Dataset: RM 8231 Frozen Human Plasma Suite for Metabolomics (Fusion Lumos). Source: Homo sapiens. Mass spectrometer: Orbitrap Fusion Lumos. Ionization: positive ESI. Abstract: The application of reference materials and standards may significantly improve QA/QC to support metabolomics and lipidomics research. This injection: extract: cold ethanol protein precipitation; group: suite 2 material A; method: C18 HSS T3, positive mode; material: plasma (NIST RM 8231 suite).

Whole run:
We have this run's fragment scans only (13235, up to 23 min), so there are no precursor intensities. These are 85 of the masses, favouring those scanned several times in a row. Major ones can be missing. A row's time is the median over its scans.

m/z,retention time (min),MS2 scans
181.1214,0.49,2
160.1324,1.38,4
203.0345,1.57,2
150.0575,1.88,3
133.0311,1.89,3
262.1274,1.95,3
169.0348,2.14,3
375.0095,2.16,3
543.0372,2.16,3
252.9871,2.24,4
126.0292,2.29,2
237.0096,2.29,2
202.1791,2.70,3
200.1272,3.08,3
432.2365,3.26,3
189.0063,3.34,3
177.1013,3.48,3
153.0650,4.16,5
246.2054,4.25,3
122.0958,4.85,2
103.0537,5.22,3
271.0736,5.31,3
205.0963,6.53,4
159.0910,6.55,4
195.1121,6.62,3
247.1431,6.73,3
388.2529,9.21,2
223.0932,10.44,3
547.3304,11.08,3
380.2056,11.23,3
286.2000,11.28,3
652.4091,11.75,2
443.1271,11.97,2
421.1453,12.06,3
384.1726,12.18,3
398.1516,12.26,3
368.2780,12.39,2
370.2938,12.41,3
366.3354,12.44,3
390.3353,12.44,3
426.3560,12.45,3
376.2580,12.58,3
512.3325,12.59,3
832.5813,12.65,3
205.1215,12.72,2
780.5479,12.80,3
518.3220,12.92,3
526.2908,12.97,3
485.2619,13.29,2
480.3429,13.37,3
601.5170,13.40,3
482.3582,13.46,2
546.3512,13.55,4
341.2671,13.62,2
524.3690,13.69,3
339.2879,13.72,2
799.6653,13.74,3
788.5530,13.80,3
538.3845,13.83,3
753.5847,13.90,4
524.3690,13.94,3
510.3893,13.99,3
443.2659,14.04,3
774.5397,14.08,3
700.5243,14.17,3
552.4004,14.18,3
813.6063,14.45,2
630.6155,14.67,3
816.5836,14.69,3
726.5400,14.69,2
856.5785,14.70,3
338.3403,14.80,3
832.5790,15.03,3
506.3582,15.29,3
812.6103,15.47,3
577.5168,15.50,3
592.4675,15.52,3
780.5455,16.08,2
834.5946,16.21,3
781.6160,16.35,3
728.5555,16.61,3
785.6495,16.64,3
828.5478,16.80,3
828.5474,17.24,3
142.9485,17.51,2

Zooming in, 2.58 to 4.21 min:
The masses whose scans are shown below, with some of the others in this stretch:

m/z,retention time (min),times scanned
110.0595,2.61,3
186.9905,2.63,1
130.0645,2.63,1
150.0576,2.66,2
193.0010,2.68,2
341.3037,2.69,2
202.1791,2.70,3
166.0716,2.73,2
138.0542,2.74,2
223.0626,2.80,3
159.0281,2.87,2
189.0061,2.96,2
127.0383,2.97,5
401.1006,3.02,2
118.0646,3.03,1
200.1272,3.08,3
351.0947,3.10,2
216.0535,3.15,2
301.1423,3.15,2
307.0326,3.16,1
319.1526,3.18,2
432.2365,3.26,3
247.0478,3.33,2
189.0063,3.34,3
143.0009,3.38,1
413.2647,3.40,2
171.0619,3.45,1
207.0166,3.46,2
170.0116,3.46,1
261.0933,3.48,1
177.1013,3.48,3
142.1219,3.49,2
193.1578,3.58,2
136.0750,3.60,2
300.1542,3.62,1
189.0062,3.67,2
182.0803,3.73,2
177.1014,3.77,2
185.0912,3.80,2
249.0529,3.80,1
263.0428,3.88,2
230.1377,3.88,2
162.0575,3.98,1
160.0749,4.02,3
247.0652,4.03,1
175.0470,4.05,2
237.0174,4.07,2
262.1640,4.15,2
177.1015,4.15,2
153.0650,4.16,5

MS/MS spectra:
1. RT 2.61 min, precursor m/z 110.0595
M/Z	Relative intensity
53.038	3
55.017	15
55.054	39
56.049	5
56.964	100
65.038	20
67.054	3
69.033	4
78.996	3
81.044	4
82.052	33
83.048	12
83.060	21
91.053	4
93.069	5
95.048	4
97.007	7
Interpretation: Composition C6H8NO+; not identified further. This scan alone may not settle the call. Much of the strong signal is not assigned to this ion.

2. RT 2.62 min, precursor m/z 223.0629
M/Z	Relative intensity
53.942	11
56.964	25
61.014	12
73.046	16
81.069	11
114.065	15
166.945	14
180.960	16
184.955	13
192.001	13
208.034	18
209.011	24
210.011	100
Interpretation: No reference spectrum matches. No formula scored well. Small ions: 81.069 C6H9+.

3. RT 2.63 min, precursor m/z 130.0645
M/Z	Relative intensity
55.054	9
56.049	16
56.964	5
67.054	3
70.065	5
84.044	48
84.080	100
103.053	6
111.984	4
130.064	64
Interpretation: Tentative composition C9H8N+. Much of the strong signal is not assigned to this ion.

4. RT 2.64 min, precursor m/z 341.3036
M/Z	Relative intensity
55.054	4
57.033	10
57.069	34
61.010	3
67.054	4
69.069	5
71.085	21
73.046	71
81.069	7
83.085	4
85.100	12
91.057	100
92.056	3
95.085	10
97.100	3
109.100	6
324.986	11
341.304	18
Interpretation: Composition C21H41O3+; not identified further. This scan alone may not settle the call. Much of the strong signal is not assigned to this ion.

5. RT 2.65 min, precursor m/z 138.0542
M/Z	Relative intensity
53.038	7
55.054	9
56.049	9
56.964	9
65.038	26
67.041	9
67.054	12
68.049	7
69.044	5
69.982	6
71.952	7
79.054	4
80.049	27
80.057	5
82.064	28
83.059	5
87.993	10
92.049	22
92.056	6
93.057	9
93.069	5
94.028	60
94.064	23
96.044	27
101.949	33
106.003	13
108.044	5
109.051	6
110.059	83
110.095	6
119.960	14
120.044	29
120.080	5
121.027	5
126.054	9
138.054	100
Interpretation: [M+H-H2O]+ of C7H9NO3; a weak lead is 1-(2-hydroxyethyl)pyrrole-2-carboxylic acid, O=C(O)c1cccn1CCO or something close to it.
Candidates, with the chance of each:
- 1-(2-hydroxyethyl)pyrrole-2-carboxylic acid, O=C(O)c1cccn1CCO as [M+H-H2O]+ 0.27
- 4,5-dihydro-1H-pyrano[3,4-b]pyrrol-7-one, O=C1OCCc2cc[nH]c21 as [M+H]+ 0.03
- none of these 0.70
Peak assignments:
- 53.038 C4H5+ (C3H3NO2 lost)
- 55.054 C4H7+ (C3HNO2 lost)
- 56.049 C3H6N+ (C4H2O2 lost)
- 65.038 C5H5+ (C2H3NO2 lost)
- 67.054 C5H7+ (C2HNO2 lost)
- 68.049 C4H6N+ (C3H2O2 lost)
- 79.054 C6H7+ (CHNO2 lost)
- 80.049 C5H6N+ (C2H2O2 lost)
- 82.064 C5H8N+ (C2O2 lost)
- 92.049 C6H6N+ (CH2O2 lost)
- 93.057 C6H7N+•
- 94.028 C5H4NO+ (C2H4O lost)
- 94.064 C6H8N+ (CO2 lost)
- 96.044 C5H6NO+ (C2H2O lost)
- 108.044 C6H6NO+ (CH2O lost)
- 110.059 C6H8NO+ (CO lost)
- 120.044 C7H6NO+ (H2O lost)
- 121.027 C7H5O2+ (NH3 lost)
- 138.054 C7H8NO2+ precursor

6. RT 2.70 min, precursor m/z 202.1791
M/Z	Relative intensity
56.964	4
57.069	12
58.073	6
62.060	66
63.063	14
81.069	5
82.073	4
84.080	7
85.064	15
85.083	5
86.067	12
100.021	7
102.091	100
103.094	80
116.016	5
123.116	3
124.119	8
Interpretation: [M+H]+ of C11H23NO2; best candidate, uncertain: 4-Hydroxy-1-(2-hydroxyethyl)-2,2,6,6-tetramethylpiperidine, CC1(C)CC(O)CC(C)(C)N1CCO.
Candidates for C11H23NO2 [M+H]+, with the chance of each:
- 4-Hydroxy-1-(2-hydroxyethyl)-2,2,6,6-tetramethylpiperidine, CC1(C)CC(O)CC(C)(C)N1CCO 0.52
- 1-(1-hydroxyethyl)-2,2,6,6-tetramethylpiperidin-4-ol, CC(O)N1C(C)(C)CC(O)CC1(C)C 0.08
- 1-(methoxymethyl)-2,2,6,6-tetramethylpiperidin-4-ol, COCN1C(C)(C)CC(O)CC1(C)C 0.06
- 1-(2-hydroxyethyl)-2,2,5,6-tetramethylpiperidin-4-ol, CC1C(O)CC(C)(C)N(CCO)C1C 0.04
- 1-hydroxy-2,2,6-trimethyl-6-propylpiperidin-4-ol, CCCC1(C)CC(O)CC(C)(C)N1O 0.03
- none of these 0.27
Peak assignments:
- 57.069 C4H9+
- 62.060 C2H8NO+
- 81.069 C6H9+
- 84.080 C5H10N+
- 85.064 C5H9O+
- 102.091 C5H12NO+

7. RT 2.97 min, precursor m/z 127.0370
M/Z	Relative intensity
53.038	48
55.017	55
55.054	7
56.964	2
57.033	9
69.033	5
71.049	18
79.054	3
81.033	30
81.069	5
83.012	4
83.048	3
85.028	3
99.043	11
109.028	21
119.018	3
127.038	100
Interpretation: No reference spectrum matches. No formula scored well. Small ions: 109.028 C6H5O2+, 99.043 C5H7O2+, 85.028 C4H5O2+, 83.048 C5H7O+, 83.012 C4H3O2+, 81.033 C5H5O+, 79.054 C6H7+, 71.049 C4H7O+, 69.033 C4H5O+, 57.033 C3H5O+, 55.054 C4H7+, 55.017 C3H3O+, 53.038 C4H5+.

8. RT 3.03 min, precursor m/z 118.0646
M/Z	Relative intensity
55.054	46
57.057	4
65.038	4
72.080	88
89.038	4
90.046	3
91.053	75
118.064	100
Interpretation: Tentative composition C8H8N+.

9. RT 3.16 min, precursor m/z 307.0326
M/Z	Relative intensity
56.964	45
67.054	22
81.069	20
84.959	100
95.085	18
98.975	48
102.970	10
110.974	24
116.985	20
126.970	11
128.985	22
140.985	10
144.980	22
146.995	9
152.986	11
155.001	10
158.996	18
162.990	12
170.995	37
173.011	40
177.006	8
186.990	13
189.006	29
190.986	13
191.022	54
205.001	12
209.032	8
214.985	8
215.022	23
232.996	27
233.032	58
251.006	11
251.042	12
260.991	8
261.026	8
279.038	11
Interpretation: Reads as calcium adduct ion (CaC9H15O9+).

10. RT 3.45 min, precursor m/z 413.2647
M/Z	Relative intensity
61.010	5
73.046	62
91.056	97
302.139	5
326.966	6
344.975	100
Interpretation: Tentative composition C24H38NaO4+. This scan alone may not settle the call. Much of the strong signal is not assigned to this ion.

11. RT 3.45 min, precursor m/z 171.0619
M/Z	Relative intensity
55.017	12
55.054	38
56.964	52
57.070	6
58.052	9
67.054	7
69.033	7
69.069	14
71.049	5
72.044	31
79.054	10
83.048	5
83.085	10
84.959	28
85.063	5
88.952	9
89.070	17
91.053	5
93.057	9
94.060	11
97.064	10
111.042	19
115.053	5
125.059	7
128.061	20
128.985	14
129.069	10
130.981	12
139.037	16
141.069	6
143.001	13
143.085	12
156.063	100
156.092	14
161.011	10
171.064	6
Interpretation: Tentative composition C6H12NaO4+. Much of the strong signal is not assigned to this ion.

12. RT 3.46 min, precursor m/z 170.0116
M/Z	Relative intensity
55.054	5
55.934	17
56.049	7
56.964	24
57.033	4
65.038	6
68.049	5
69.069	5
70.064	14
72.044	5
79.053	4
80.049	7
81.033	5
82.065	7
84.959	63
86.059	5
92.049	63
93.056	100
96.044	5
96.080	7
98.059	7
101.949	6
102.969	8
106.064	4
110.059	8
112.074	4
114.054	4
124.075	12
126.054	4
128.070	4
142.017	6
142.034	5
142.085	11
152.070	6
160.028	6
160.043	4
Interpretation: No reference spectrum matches. No formula scored well. Small ions: 92.049 C6H6N+, 65.038 C5H5+.

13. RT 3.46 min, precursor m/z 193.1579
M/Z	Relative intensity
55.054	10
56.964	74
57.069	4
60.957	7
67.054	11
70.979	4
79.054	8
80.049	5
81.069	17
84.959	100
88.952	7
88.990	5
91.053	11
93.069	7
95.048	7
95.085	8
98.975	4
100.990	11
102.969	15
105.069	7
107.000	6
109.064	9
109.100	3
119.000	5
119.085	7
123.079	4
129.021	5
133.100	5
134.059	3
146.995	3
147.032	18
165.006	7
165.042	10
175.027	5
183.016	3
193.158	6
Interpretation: Tentative composition C13H21O+. This ion alone may not settle the call. Much of the strong signal is not assigned to this ion.

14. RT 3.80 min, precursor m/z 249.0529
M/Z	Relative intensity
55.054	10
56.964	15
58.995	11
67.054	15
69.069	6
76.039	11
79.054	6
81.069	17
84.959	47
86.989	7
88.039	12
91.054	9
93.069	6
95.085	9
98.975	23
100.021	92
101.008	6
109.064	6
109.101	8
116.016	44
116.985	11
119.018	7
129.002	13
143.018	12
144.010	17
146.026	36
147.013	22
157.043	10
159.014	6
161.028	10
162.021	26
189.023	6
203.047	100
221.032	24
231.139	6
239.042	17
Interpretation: Likely formula C8H12N2O5S ([M+H]+, ion C8H13N2O5S+). This scan alone may not settle the call.
Candidates for C8H12N2O5S [M+H]+, with the chance of each:
- CC1(C(=O)O)NC(C(=O)NCC(=O)O)CS1 (in silico) 0.08
- O=C(O)CNC(=O)C1CSCC(C(=O)O)N1 (in silico) 0.04
- none of these 0.88
Peak assignments:
- 55.054 C4H7+
- 58.995 C2H3S+
- 67.054 C5H7+
- 69.069 C5H9+
- 76.039 C2H6NO2+
- 79.054 C6H7+
- 81.069 C6H9+
- 86.989 C3H3OS+
- 88.039 C3H6NO2+
- 91.054 C7H7+
- 93.069 C7H9+
- 95.085 C7H11+
- 98.975 H3O4S+
- 100.021 C4H6NS+
- 109.064 C7H9O+
- 109.101 C8H13+
- 116.016 C4H6NOS+
- 144.010 C5H6NO2S+
- 146.026 C5H8NO2S+
- 157.043 C6H9N2OS+ (C2H4O4 lost)
- 162.021 C5H8NO3S+ (C3H5NO2 lost)
- 203.047 C7H11N2O3S+ (CH2O2 lost)

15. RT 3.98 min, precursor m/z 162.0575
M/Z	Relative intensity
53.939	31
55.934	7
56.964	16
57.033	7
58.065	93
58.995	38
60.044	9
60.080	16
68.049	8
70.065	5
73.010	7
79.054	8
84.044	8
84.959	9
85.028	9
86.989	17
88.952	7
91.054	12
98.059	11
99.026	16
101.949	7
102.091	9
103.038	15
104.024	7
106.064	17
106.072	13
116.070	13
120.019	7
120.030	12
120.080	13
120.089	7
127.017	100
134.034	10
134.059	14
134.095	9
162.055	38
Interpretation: Likely formula C6H11NO2S ([M+H]+, ion C6H12NO2S+).

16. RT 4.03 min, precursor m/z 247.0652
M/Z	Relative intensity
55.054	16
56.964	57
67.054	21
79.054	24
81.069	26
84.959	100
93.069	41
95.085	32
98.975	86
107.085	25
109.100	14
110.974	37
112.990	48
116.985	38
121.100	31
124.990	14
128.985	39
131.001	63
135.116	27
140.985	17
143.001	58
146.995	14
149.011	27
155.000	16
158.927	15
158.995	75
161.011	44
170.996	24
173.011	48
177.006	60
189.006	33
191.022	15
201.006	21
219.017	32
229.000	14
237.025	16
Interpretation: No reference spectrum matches. No formula scored well.

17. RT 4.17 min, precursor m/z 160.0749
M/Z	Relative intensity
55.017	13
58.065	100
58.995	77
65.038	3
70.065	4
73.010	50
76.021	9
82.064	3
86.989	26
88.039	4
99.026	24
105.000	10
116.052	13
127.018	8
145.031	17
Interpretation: Composition C10H10NO+; not identified further. This scan alone may not settle the call. Much of the strong signal is not assigned to this ion.

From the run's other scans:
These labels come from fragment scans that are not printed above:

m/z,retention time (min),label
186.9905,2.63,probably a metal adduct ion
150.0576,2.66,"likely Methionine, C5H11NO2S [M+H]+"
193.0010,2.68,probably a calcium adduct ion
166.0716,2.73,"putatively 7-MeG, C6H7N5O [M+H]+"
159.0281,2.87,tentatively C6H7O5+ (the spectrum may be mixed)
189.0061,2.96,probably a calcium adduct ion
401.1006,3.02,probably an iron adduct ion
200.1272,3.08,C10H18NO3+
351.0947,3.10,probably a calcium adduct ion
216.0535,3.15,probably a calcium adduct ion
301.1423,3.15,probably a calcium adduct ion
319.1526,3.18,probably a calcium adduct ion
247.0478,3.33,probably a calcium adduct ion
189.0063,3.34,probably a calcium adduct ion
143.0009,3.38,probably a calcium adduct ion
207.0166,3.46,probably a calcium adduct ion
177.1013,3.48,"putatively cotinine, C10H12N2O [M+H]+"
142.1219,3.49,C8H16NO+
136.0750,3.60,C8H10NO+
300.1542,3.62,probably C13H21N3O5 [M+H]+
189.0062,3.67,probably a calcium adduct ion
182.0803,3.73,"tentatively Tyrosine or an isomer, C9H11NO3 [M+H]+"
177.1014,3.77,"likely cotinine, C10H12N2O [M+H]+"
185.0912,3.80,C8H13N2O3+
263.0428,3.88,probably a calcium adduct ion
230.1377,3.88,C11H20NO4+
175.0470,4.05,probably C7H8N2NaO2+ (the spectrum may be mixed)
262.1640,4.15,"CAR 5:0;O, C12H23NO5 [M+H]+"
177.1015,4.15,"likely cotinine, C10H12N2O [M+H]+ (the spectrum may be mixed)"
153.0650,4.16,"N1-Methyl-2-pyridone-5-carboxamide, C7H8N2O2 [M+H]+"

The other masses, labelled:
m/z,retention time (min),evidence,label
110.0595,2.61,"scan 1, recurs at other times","probably C6H8NO+ (the spectrum may be mixed) (perhaps background, or a peak's tail)"
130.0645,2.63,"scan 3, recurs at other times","tentatively C9H8N+ (the spectrum may be mixed) (perhaps background, or a peak's tail)"
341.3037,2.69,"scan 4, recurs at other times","probably C21H41O3+ (the spectrum may be mixed) (perhaps background, or a peak's tail)"
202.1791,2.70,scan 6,"tentatively 4-Hydroxy-1-(2-hydroxyethyl)-2,2,6,6-tetramethylpiperidine, C11H23NO2 [M+H]+, usually a lab contaminant"
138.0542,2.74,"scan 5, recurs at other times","tentatively 1-(2-hydroxyethyl)pyrrole-2-carboxylic acid or an isomer, C7H9NO3 [M+H-H2O]+ (perhaps background, or a peak's tail)"
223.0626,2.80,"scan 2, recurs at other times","no label (perhaps background, or a peak's tail)"
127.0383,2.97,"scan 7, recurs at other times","no label (perhaps background, or a peak's tail)"
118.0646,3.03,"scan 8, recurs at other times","tentatively C8H8N+ (perhaps background, or a peak's tail)"
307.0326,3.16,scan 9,probably a calcium adduct ion
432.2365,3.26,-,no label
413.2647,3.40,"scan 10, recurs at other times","tentatively C24H38NaO4+ (the spectrum may be mixed) (perhaps background, or a peak's tail)"
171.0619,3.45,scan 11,tentatively C6H12NaO4+ (the spectrum may be mixed)
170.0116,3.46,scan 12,no label
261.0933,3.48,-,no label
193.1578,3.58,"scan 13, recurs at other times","tentatively C13H21O+ (the spectrum may be mixed) (perhaps background, or a peak's tail)"
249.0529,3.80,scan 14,probably C8H12N2O5S [M+H]+
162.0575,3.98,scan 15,probably C6H11NO2S [M+H]+
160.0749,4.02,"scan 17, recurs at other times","probably C10H10NO+ (the spectrum may be mixed) (perhaps background, or a peak's tail)"
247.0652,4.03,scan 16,no label
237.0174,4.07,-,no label